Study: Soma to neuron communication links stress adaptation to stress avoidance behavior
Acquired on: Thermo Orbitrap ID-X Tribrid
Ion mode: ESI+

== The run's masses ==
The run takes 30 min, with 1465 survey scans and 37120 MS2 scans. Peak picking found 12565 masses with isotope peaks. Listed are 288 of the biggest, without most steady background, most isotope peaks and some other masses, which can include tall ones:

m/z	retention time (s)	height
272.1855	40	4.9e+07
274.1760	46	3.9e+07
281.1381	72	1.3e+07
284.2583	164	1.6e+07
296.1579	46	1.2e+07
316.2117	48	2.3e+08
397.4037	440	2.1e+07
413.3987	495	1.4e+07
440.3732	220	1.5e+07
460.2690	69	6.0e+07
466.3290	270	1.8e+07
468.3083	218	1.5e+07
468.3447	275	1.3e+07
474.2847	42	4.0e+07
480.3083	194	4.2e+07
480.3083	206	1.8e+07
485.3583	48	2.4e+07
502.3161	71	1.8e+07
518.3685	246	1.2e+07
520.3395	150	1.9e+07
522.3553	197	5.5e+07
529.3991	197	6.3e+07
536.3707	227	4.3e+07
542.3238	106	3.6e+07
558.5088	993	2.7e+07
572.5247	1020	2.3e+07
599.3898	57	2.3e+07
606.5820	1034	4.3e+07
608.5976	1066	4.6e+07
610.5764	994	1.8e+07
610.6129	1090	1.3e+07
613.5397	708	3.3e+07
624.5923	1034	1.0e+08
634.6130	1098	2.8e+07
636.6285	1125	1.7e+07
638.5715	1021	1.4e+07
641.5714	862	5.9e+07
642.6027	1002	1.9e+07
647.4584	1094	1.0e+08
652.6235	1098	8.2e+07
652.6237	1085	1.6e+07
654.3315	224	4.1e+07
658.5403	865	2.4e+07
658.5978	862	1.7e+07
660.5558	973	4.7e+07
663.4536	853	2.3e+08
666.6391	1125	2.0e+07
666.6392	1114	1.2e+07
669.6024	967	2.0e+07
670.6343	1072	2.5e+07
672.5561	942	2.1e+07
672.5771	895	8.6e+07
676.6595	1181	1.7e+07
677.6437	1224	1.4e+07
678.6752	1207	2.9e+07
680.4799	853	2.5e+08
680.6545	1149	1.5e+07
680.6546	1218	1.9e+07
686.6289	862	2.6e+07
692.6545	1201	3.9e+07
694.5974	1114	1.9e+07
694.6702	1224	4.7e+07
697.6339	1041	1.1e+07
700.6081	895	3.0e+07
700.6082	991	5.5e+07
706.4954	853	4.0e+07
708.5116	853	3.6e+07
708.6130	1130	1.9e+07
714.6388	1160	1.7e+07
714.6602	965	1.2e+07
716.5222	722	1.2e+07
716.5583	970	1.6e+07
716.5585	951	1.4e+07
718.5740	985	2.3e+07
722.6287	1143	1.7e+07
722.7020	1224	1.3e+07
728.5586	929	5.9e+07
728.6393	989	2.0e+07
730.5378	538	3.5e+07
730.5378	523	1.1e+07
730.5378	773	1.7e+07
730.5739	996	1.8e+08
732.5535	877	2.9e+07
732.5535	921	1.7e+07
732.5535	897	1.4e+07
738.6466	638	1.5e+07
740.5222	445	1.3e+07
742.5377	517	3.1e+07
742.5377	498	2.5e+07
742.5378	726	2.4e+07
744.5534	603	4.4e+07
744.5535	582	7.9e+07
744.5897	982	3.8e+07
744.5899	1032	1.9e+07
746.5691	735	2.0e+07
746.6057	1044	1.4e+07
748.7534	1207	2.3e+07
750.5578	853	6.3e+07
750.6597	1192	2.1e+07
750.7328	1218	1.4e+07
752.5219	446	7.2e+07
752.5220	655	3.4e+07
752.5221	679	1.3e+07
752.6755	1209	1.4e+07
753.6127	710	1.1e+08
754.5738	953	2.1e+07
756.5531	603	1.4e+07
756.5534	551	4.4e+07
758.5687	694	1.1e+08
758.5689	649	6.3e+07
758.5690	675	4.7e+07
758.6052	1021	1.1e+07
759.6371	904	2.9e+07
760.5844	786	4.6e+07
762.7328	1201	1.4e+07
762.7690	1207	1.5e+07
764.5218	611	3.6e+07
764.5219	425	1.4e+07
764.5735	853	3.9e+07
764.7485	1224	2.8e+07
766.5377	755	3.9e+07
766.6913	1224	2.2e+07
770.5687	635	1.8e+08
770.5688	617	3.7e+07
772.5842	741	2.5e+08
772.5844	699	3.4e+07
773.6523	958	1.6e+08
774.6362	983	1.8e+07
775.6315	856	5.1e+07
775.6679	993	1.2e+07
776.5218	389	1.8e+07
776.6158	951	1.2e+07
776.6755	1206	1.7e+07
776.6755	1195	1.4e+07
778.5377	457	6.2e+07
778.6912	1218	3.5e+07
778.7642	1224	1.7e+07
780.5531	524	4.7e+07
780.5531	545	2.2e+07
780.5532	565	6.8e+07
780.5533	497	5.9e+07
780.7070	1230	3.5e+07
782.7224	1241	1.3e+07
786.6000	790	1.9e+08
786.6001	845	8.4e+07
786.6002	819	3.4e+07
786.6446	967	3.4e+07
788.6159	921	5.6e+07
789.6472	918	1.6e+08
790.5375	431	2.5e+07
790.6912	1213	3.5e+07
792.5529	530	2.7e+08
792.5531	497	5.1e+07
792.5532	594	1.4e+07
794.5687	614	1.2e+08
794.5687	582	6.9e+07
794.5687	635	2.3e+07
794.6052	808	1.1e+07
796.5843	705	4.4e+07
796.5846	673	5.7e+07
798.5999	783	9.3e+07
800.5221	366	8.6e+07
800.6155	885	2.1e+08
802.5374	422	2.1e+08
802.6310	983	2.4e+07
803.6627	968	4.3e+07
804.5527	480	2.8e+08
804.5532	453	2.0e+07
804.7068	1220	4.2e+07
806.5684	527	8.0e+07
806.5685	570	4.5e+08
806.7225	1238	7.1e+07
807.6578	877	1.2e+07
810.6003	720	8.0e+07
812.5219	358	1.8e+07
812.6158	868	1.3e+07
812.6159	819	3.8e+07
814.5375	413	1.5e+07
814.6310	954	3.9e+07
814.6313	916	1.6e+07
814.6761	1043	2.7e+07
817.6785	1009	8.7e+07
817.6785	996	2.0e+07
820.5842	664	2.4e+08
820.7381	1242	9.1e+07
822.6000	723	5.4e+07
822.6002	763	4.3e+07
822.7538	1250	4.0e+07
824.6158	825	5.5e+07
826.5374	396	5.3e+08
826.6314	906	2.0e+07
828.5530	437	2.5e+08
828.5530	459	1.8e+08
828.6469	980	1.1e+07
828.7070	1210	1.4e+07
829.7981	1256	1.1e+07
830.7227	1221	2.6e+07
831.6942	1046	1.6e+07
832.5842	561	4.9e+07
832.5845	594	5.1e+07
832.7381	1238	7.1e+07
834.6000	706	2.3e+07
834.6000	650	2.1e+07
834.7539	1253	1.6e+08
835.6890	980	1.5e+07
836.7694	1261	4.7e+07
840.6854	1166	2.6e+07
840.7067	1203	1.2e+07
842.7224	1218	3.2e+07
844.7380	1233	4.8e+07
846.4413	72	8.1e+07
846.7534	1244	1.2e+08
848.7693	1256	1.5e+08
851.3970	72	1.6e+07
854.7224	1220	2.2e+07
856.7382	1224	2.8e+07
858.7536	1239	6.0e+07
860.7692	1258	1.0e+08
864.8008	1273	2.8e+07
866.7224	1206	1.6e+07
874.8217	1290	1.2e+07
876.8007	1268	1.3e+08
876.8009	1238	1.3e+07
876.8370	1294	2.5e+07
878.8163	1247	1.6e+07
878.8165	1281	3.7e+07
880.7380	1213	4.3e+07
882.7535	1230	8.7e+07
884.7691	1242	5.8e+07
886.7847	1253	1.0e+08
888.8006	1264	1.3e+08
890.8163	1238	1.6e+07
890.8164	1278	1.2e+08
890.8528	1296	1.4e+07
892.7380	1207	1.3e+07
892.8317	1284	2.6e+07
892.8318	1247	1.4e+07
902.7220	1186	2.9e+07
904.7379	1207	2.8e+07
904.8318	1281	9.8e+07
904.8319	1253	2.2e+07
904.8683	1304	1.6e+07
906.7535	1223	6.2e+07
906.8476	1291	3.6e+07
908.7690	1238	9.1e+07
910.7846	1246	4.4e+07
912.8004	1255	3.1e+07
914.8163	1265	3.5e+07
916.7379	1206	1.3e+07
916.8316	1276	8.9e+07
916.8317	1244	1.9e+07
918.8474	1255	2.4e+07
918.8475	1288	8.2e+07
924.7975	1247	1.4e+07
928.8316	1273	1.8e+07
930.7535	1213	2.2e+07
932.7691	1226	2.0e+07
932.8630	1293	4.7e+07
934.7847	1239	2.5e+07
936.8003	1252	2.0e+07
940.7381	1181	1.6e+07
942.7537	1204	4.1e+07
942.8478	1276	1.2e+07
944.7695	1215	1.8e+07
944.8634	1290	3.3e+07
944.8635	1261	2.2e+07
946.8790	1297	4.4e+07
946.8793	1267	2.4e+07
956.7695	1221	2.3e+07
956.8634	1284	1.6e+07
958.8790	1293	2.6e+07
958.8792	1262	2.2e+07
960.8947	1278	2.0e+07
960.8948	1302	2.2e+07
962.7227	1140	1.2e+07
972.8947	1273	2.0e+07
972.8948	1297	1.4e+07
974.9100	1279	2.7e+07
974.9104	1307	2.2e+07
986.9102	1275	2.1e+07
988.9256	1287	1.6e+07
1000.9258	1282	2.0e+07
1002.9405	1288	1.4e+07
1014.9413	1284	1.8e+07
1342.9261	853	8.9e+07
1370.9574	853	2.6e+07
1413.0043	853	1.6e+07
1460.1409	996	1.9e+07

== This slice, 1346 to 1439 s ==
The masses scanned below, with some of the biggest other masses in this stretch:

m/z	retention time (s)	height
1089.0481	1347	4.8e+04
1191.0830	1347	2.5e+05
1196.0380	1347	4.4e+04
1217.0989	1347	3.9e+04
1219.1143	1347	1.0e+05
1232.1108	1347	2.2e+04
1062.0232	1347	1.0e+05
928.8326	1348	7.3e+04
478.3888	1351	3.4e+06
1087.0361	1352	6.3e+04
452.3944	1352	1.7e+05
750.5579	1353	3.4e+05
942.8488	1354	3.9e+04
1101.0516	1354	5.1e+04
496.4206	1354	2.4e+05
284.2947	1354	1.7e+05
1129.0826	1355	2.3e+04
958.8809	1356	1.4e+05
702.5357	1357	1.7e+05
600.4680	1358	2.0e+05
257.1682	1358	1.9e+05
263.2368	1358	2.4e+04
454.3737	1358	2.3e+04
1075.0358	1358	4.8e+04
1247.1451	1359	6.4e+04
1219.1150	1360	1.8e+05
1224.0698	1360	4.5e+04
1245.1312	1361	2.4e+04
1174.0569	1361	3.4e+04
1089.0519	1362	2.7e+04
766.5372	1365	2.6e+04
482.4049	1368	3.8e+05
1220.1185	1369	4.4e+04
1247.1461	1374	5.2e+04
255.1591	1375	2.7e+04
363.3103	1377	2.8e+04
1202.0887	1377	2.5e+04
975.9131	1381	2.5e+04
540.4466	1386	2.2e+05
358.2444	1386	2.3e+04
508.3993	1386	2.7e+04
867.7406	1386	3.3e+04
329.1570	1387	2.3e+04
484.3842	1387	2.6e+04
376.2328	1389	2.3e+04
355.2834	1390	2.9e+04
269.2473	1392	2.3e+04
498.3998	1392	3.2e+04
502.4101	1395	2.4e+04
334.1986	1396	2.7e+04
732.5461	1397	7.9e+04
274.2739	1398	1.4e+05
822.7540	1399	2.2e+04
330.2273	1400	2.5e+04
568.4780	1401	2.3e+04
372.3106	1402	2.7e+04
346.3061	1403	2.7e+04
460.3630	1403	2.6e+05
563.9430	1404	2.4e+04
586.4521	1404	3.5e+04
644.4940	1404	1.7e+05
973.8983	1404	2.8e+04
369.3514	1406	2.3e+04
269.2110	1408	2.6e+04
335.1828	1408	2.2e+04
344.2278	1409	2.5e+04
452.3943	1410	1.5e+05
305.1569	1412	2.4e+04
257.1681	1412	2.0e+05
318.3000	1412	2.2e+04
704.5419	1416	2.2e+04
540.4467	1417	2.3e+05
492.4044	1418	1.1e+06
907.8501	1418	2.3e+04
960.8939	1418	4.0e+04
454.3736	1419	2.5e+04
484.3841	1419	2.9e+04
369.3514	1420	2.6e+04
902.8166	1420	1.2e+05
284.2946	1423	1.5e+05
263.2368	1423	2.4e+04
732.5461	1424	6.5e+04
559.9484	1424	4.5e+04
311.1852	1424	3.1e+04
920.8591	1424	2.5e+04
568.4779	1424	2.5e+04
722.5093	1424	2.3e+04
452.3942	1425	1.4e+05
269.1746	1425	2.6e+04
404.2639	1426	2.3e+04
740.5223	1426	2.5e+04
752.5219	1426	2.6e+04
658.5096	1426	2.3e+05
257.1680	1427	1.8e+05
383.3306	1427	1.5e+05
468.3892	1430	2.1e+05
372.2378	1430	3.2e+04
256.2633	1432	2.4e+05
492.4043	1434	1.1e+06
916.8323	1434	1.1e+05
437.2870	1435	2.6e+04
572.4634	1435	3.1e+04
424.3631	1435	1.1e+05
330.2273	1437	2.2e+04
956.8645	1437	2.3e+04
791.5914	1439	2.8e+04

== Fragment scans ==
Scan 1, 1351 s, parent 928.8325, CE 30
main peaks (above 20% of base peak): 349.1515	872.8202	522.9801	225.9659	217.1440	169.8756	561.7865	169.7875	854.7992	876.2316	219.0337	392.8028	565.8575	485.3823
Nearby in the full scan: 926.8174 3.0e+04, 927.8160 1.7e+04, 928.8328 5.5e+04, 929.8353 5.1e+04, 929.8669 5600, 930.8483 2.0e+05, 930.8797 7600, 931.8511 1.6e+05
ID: Tentative composition C59H110NO6+. Some main peaks are unassigned, so the spectrum may be mixed.

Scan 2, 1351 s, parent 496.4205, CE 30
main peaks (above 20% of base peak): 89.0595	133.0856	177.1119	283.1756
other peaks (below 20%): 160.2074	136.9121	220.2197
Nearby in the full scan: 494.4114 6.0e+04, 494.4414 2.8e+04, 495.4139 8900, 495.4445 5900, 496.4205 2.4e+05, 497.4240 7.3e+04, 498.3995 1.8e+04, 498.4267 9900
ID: Ion C26H58NO7+, likely [M+NH4]+ of C26H54O7; structure open.

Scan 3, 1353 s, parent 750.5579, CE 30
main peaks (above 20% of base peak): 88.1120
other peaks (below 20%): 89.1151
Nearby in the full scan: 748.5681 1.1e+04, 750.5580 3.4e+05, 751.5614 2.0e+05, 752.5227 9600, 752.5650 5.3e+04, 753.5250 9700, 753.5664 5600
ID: Tentative composition C36H80NO14+. Another ion of the same compound would help confirm this.
Peaks:
  88.1120 C5H14N+

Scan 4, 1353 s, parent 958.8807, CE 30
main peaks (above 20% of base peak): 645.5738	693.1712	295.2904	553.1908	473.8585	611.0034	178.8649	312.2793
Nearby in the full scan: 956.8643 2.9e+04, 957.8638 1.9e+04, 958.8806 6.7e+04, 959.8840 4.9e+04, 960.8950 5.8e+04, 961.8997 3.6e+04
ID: Tentative composition C61H116NO6+. This scan alone may not settle the call. Some main peaks are unassigned, so the spectrum may be mixed.

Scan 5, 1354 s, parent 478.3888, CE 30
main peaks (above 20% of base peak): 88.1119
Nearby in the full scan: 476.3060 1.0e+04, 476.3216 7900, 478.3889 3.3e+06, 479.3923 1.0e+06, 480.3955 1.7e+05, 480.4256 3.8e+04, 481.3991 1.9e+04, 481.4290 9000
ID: Ion formula C29H52NO4+; adduct and structure open. Likely class: Steroids and steroid derivatives. This scan alone may not settle the call.
Peaks:
  88.1119 C5H14N+

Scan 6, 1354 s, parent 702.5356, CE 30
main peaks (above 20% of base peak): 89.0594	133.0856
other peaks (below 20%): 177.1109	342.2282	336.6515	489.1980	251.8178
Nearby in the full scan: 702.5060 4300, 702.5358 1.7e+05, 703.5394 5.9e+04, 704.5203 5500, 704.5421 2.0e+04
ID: Ion C35H76NO12+, likely [M+NH4]+ of C35H72O12; structure open. Likely class: Organooxygen compounds.
Peaks:
  177.1109 C8H17O4+
  133.0856 C6H13O3+
  89.0594 C4H9O2+
Chance of each structure for C35H72O12 [M+NH4]+:
  CCCCCCCCCCCCCOCCOCCOCCOCCOCCOCCOCCOCCOCCOCCOCCO 0.46
  CC(C)CCCCCCCCCCOCCOCCOCCOCCOCCOCCOCCOCCOCCOCCOCCO 0.04
  none of these 0.50

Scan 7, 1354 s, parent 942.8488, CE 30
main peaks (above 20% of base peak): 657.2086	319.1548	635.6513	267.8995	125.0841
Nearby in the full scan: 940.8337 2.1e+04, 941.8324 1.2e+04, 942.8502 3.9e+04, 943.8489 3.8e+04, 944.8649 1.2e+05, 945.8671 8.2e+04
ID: Tentative composition C60H112NO6+.

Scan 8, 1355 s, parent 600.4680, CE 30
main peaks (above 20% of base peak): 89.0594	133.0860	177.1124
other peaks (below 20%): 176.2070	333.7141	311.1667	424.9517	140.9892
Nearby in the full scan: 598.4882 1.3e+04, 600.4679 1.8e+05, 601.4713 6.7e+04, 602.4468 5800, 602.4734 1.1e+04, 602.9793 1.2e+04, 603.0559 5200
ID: [M+NH4]+ of C30H62O10; probably Polidocanol, CCCCCCCCCCCCOCCOCCOCCOCCOCCOCCOCCOCCOCCO or a near isomer. Likely class: Organooxygen compounds.
Peaks:
  177.1124 C8H17O4+
  133.0860 C6H13O3+
  89.0594 C4H9O2+

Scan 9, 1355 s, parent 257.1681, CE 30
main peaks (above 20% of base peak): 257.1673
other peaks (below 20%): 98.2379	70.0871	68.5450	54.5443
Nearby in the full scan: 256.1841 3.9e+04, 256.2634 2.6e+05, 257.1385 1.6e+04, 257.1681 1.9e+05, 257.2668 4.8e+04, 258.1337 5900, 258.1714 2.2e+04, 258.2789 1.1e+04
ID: Tentative composition C13H25N2OS+. This scan alone may not settle the call.

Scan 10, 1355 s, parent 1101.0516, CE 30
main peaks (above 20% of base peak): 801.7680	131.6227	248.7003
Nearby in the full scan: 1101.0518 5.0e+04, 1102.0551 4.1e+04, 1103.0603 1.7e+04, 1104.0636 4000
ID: Tentative composition C71H138NO6+. This scan alone may not settle the call. Some main peaks are unassigned, so the spectrum may be mixed.

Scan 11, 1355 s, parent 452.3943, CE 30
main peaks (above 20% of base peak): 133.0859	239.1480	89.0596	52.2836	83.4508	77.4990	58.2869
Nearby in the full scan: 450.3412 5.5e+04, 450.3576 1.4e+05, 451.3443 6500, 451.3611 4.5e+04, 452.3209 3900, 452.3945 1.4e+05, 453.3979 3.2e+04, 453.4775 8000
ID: [M+NH4]+ of C24H50O6; probably CCCCCCCCCCCCCCOCCOCCOCCOCCOCCO or a near isomer. Likely class: Organooxygen compounds.
Peaks:
  239.1480 C10H23O6+

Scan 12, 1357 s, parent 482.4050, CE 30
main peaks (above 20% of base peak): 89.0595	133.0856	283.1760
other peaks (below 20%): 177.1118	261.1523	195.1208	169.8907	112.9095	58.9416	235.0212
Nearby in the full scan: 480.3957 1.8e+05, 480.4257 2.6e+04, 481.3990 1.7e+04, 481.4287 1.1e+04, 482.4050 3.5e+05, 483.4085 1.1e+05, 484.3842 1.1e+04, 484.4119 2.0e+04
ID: Ion C25H56NO7+, likely [M+NH4]+ of C25H52O7; structure open. Likely class: Organooxygen compounds. This scan alone may not settle the call.
Chance of each structure for C25H52O7 [M+NH4]+:
  CCCCCCCCCCCCCOCCOCCOCCOCCOCCOCCO 0.22
  CCCCCCCCCCCC(C)OCCOCCOCCOCCOCCOCCO (in silico) 0.06
  none of these 0.72

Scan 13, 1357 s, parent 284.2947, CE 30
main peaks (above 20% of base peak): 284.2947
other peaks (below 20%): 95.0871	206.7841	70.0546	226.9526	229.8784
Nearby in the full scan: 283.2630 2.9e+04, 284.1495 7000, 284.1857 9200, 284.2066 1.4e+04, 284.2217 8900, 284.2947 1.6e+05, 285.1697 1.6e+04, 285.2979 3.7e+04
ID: Tentative composition C18H38NO+.

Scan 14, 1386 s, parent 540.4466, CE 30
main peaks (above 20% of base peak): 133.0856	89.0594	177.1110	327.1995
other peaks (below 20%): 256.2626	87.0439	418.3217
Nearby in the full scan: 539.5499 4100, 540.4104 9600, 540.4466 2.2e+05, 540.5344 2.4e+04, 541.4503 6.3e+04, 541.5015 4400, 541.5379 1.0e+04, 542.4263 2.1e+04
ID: Tentatively CCCCCCCCCCCCCCOCCOCCOCCOCCOCCOCCOCCO or a related isomer (C28H58O8, [M+NH4]+). Likely class: Organooxygen compounds.
Peaks:
  256.2626 C16H34NO+
  87.0439 C4H7O2+

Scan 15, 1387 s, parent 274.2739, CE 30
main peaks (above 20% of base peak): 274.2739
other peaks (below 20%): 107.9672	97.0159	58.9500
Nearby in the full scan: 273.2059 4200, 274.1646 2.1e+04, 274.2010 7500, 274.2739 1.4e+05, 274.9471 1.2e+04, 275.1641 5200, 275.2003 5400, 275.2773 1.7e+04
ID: Tentative composition C16H36NO2+.

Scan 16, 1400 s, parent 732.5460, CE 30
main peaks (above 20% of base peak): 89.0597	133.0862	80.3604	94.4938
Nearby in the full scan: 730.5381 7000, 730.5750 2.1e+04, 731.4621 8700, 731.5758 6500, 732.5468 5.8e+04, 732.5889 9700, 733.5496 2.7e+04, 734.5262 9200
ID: Ion C36H78NO13+, likely [M+NH4]+ of C36H74O13; structure open.
Peaks:
  133.0862 C6H13O3+
  89.0597 C4H9O2+

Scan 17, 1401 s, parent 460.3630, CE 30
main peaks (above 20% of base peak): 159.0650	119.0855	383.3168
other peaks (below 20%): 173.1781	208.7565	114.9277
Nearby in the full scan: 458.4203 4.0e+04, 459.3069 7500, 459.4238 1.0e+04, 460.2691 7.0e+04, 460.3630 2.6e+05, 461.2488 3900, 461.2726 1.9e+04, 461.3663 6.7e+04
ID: Tentative composition C25H50NO6+.
Peaks:
  159.0650 C7H11O4+
  119.0855 C9H11+

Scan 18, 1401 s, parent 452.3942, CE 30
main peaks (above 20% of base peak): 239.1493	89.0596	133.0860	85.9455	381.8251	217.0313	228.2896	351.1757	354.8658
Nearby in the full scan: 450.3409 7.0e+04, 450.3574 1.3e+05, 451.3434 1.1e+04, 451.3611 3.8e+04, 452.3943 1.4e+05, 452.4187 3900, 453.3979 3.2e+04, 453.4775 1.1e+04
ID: Ion C24H54NO6+, likely [M+NH4]+ of C24H50O6; structure open.
Peaks:
  239.1493 C10H23O6+
Chance of each structure for C24H50O6 [M+NH4]+:
  CCCCCCCCCCCCCCOCCOCCOCCOCCOCCO 0.32
  none of these 0.68

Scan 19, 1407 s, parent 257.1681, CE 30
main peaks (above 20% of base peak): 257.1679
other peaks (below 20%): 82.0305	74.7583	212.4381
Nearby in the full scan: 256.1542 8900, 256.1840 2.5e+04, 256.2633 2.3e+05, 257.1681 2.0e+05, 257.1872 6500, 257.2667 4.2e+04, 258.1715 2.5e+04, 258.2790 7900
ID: Tentative composition C13H25N2OS+. This scan alone may not settle the call.

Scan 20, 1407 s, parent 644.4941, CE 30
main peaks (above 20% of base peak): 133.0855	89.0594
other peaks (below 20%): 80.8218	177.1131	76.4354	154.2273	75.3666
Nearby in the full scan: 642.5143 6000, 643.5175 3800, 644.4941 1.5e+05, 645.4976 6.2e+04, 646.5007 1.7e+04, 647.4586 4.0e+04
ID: Ion C32H70NO11+, likely [M+NH4]+ of C32H66O11; structure open. Likely class: Organooxygen compounds.
Peaks:
  133.0855 C6H13O3+
  89.0594 C4H9O2+
Chance of each structure for C32H66O11 [M+NH4]+:
  CCCCCCCCCCCCOCCOCCOCCOCCOCCOCCOCCOCCOCCOCCO 0.37
  CC(C)CC(C)CC(CC(C)C)OCCOCCOCCOCCOCCOCCOCCOCCOCCOCCO 0.06
  CCCCCCCCCCC(C)OCCOCCOCCOCCOCCOCCOCCOCCOCCOCCO (in silico) 0.04
  none of these 0.53

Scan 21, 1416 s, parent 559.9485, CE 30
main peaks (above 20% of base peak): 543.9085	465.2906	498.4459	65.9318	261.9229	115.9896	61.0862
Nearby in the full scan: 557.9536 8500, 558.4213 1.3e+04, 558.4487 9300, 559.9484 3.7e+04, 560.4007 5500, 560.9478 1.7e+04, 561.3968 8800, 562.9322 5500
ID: Reads as inorganic or metal-containing ion. This scan alone may not settle the call.

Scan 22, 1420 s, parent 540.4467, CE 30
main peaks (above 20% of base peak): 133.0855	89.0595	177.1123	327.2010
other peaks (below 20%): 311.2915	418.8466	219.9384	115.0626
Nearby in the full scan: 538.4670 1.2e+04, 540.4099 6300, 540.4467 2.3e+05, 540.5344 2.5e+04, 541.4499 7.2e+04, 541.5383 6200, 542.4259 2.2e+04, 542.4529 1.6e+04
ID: Tentatively CCCCCCCCCCCCCCOCCOCCOCCOCCOCCOCCOCCO or a related isomer (C28H58O8, [M+NH4]+). Likely class: Organooxygen compounds.
Peaks:
  327.2010 C14H31O8+

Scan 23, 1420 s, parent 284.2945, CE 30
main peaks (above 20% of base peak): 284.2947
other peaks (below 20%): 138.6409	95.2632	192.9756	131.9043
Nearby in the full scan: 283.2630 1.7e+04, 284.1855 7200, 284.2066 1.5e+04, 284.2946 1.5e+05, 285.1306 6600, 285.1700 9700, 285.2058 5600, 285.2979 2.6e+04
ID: Tentative composition C18H38NO+. This scan alone may not settle the call.

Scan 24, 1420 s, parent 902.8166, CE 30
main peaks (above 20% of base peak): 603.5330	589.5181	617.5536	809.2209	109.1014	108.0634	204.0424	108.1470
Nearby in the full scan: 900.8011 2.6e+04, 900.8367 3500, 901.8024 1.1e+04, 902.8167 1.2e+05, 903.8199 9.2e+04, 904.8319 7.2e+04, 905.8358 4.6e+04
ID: triacylglycerol; TG 54:3; C57H104O6; [M+NH4]+. Sum composition; the individual chains are not resolved.
Peaks:
  603.5330 C39H71O4+
  589.5181 C38H69O4+
  109.1014 C8H13+

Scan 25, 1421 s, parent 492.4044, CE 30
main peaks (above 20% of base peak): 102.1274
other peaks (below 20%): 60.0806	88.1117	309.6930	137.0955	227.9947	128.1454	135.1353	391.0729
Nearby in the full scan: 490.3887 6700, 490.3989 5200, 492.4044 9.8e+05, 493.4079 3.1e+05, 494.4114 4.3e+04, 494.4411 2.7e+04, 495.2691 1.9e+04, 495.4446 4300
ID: Tentative composition C30H54NO4+.
Peaks:
  102.1274 C6H16N+

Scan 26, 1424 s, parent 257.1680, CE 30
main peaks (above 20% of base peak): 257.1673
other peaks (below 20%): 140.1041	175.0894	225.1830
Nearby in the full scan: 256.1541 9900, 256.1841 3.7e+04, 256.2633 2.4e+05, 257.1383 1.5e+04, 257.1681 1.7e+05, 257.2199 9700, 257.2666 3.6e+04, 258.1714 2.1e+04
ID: Tentative composition C13H25N2OS+. This scan alone may not settle the call.

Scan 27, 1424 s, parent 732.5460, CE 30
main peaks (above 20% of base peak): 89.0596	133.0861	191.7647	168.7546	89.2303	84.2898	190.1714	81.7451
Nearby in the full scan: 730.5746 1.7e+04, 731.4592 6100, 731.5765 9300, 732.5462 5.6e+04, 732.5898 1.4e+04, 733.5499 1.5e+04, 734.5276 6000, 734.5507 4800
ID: Tentative composition C36H78NO13+.
Peaks:
  190.1714 C14H22+•
  133.0861 C6H13O3+
  89.0596 C4H9O2+

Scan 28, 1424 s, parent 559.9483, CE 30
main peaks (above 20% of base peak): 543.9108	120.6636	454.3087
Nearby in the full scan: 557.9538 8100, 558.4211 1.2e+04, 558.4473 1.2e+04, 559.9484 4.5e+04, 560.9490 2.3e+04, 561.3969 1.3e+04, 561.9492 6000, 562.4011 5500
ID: Reads as inorganic or metal-containing ion. This scan alone may not settle the call.

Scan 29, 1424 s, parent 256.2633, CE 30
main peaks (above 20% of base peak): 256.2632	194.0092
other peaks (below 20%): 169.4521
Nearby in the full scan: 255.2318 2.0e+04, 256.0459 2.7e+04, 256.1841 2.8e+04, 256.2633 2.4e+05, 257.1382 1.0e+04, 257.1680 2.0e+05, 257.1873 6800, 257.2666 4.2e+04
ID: Tentative composition C16H34NO+. Possibly formed in the source.

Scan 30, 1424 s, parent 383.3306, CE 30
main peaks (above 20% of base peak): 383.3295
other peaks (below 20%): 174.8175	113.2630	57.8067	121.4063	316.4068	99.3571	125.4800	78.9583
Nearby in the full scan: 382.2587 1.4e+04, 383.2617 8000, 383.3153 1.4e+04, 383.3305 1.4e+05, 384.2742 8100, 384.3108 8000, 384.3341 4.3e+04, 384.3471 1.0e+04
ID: Ion formula C27H43O+; adduct and structure open. This scan alone may not settle the call. Some main peaks are unassigned, so the spectrum may be mixed.

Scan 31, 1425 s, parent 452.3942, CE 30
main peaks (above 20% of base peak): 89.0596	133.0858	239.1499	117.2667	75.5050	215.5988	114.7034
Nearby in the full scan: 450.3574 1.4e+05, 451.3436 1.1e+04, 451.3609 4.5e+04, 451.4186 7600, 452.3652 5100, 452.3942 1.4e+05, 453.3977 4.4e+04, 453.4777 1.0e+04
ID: [M+NH4]+ of C24H50O6; probably CCCCCCCCCCCCCCOCCOCCOCCOCCOCCO or a near isomer.

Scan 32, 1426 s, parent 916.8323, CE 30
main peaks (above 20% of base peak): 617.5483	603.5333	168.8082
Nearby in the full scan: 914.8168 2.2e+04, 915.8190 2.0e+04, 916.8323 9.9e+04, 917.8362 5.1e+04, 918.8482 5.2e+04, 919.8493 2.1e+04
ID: Ion C58H110NO6+, likely [M+NH4]+ of C58H106O6; structure open. Likely class: Glycerolipids.
Peaks:
  617.5483 C40H73O4+
  603.5333 C39H71O4+

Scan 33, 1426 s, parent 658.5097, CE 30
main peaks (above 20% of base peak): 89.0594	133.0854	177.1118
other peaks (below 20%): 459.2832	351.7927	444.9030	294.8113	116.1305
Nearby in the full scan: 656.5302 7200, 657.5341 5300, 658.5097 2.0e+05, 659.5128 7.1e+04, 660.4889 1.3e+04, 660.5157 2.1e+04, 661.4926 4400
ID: Ion C33H72NO11+, likely [M+NH4]+ of C33H68O11; structure open. Likely class: Organooxygen compounds.
Peaks:
  177.1118 C8H17O4+
  133.0854 C6H13O3+
  89.0594 C4H9O2+
Chance of each structure for C33H68O11 [M+NH4]+:
  C13-Alcohol-10-ethoxylate, CCCCCCCCCCCCCOCCOCCOCCOCCOCCOCCOCCOCCOCCOCCO 0.23
  CCCCCCCCCCCC(C)OCCOCCOCCOCCOCCOCCOCCOCCOCCOCCO 0.20
  CC(C)CCCCCCCCCCOCCOCCOCCOCCOCCOCCOCCOCCOCCOCCO 0.05
  none of these 0.52

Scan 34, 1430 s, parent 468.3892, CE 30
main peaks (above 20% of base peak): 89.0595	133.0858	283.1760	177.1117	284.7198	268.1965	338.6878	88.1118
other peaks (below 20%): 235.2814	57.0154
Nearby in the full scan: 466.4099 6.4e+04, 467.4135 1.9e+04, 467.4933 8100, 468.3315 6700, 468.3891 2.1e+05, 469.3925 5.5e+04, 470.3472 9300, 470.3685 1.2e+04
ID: Tentative composition C24H54NO7+. Likely class: Organooxygen compounds.

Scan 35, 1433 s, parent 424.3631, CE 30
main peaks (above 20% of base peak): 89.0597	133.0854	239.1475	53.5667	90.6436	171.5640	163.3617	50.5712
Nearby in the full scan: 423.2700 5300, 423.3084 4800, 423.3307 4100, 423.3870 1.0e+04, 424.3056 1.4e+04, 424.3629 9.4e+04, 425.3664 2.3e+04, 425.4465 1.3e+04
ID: Tentatively Laureth-5, CCCCCCCCCCCCOCCOCCOCCOCCOCCO or a related isomer (C22H46O6, [M+NH4]+). Likely class: Organooxygen compounds.
Peaks:
  239.1475 C10H23O6+ loss of C12H27N

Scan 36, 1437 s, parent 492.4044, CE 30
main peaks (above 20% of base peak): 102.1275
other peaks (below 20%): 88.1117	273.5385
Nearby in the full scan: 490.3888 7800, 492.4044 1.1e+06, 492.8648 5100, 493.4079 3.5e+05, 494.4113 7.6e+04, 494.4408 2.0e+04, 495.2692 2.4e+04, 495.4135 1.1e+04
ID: Tentative composition C30H54NO4+.
Peaks:
  102.1275 C6H16N+

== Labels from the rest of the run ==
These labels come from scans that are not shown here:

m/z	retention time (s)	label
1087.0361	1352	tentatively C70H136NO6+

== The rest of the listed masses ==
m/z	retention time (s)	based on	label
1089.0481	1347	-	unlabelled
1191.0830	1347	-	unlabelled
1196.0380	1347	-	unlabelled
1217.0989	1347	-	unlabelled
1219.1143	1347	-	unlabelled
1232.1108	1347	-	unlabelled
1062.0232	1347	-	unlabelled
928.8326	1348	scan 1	tentatively C59H110NO6+ (the spectrum may be mixed)
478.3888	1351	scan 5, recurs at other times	probably C29H52NO4+ (perhaps background, or a peak's tail)
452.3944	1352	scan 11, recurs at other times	likely CCCCCCCCCCCCCCOCCOCCOCCOCCOCCO or an isomer, C24H50O6 [M+NH4]+, usually a lab contaminant (perhaps background, or a peak's tail)
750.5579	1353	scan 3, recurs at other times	tentatively C36H80NO14+ (perhaps background, or a peak's tail)
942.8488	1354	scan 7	tentatively C60H112NO6+
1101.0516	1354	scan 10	tentatively C71H138NO6+ (the spectrum may be mixed)
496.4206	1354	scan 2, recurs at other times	probably C26H54O7 [M+NH4]+ (perhaps background, or a peak's tail)
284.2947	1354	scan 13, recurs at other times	tentatively C18H38NO+ (perhaps background, or a peak's tail)
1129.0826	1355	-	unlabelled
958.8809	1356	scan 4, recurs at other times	tentatively C61H116NO6+ (the spectrum may be mixed) (perhaps background, or a peak's tail)
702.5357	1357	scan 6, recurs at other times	probably C35H72O12 [M+NH4]+ (perhaps background, or a peak's tail)
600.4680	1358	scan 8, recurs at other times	likely Polidocanol or an isomer, C30H62O10 [M+NH4]+, usually a lab contaminant (perhaps background, or a peak's tail)
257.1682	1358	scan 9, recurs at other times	tentatively C13H25N2OS+ (perhaps background, or a peak's tail)
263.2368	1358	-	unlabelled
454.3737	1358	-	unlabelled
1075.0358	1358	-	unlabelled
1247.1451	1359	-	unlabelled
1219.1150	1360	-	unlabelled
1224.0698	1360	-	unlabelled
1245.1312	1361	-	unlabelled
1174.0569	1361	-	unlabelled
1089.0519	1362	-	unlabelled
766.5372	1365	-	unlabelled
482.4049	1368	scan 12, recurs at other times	probably C25H52O7 [M+NH4]+ (perhaps background, or a peak's tail)
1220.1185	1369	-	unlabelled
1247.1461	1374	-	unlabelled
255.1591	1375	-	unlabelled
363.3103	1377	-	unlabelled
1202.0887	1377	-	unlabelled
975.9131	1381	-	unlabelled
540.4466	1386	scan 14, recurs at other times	tentatively CCCCCCCCCCCCCCOCCOCCOCCOCCOCCOCCOCCO or an isomer, C28H58O8 [M+NH4]+, usually a lab contaminant (perhaps background, or a peak's tail)
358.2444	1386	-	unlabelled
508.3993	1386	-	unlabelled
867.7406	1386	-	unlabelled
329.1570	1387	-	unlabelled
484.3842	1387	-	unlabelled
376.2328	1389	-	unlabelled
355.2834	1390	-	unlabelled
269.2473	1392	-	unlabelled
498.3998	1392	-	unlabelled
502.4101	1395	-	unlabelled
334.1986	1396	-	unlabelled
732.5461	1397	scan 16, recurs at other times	probably C36H74O13 [M+NH4]+ (perhaps background, or a peak's tail)
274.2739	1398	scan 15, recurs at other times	tentatively C16H36NO2+ (perhaps background, or a peak's tail)
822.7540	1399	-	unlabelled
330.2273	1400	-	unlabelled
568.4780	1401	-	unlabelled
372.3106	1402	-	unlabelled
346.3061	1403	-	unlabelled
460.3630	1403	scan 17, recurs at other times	tentatively C25H50NO6+ (perhaps background, or a peak's tail)
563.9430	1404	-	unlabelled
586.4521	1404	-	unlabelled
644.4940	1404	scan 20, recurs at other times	probably C32H66O11 [M+NH4]+ (perhaps background, or a peak's tail)
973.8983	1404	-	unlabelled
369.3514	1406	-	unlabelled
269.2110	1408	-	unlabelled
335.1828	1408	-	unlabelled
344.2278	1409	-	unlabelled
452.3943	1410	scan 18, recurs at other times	probably C24H50O6 [M+NH4]+ (perhaps background, or a peak's tail)
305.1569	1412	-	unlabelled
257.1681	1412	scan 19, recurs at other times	tentatively C13H25N2OS+ (perhaps background, or a peak's tail)
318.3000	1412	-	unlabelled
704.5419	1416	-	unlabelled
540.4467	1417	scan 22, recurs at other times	tentatively CCCCCCCCCCCCCCOCCOCCOCCOCCOCCOCCOCCO or an isomer, C28H58O8 [M+NH4]+, usually a lab contaminant (perhaps background, or a peak's tail)
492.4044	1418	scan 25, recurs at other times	tentatively C30H54NO4+ (perhaps background, or a peak's tail)
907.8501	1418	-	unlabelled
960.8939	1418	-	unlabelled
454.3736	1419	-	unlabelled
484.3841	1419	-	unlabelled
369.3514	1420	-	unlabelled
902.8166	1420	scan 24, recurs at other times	TG 54:3, C57H104O6 [M+NH4]+ (perhaps background, or a peak's tail)
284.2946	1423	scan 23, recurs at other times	tentatively C18H38NO+ (perhaps background, or a peak's tail)
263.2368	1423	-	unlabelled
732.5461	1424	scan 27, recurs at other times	tentatively C36H78NO13+ (perhaps background, or a peak's tail)
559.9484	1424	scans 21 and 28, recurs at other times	probably an inorganic or metal-containing ion (perhaps background, or a peak's tail)
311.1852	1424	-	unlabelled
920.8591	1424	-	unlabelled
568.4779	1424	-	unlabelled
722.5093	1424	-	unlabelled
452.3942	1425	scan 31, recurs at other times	likely CCCCCCCCCCCCCCOCCOCCOCCOCCOCCO or an isomer, C24H50O6 [M+NH4]+, usually a lab contaminant (perhaps background, or a peak's tail)
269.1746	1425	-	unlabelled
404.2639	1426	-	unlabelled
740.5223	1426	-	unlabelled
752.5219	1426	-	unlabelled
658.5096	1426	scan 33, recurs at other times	probably C33H68O11 [M+NH4]+ (perhaps background, or a peak's tail)
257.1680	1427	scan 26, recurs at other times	tentatively C13H25N2OS+ (perhaps background, or a peak's tail)
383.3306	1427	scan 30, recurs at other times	probably C27H43O+ (the spectrum may be mixed) (perhaps background, or a peak's tail)
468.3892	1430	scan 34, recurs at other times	tentatively C24H54NO7+ (perhaps background, or a peak's tail)
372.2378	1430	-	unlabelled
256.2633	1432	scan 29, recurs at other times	tentatively C16H34NO+ (perhaps background, or a peak's tail)
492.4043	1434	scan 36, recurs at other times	tentatively C30H54NO4+ (perhaps background, or a peak's tail)
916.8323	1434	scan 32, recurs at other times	probably C58H106O6 [M+NH4]+ (perhaps background, or a peak's tail)
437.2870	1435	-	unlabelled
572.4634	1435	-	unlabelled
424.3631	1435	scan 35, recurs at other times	tentatively Laureth-5 or an isomer, C22H46O6 [M+NH4]+, usually a lab contaminant (perhaps background, or a peak's tail)
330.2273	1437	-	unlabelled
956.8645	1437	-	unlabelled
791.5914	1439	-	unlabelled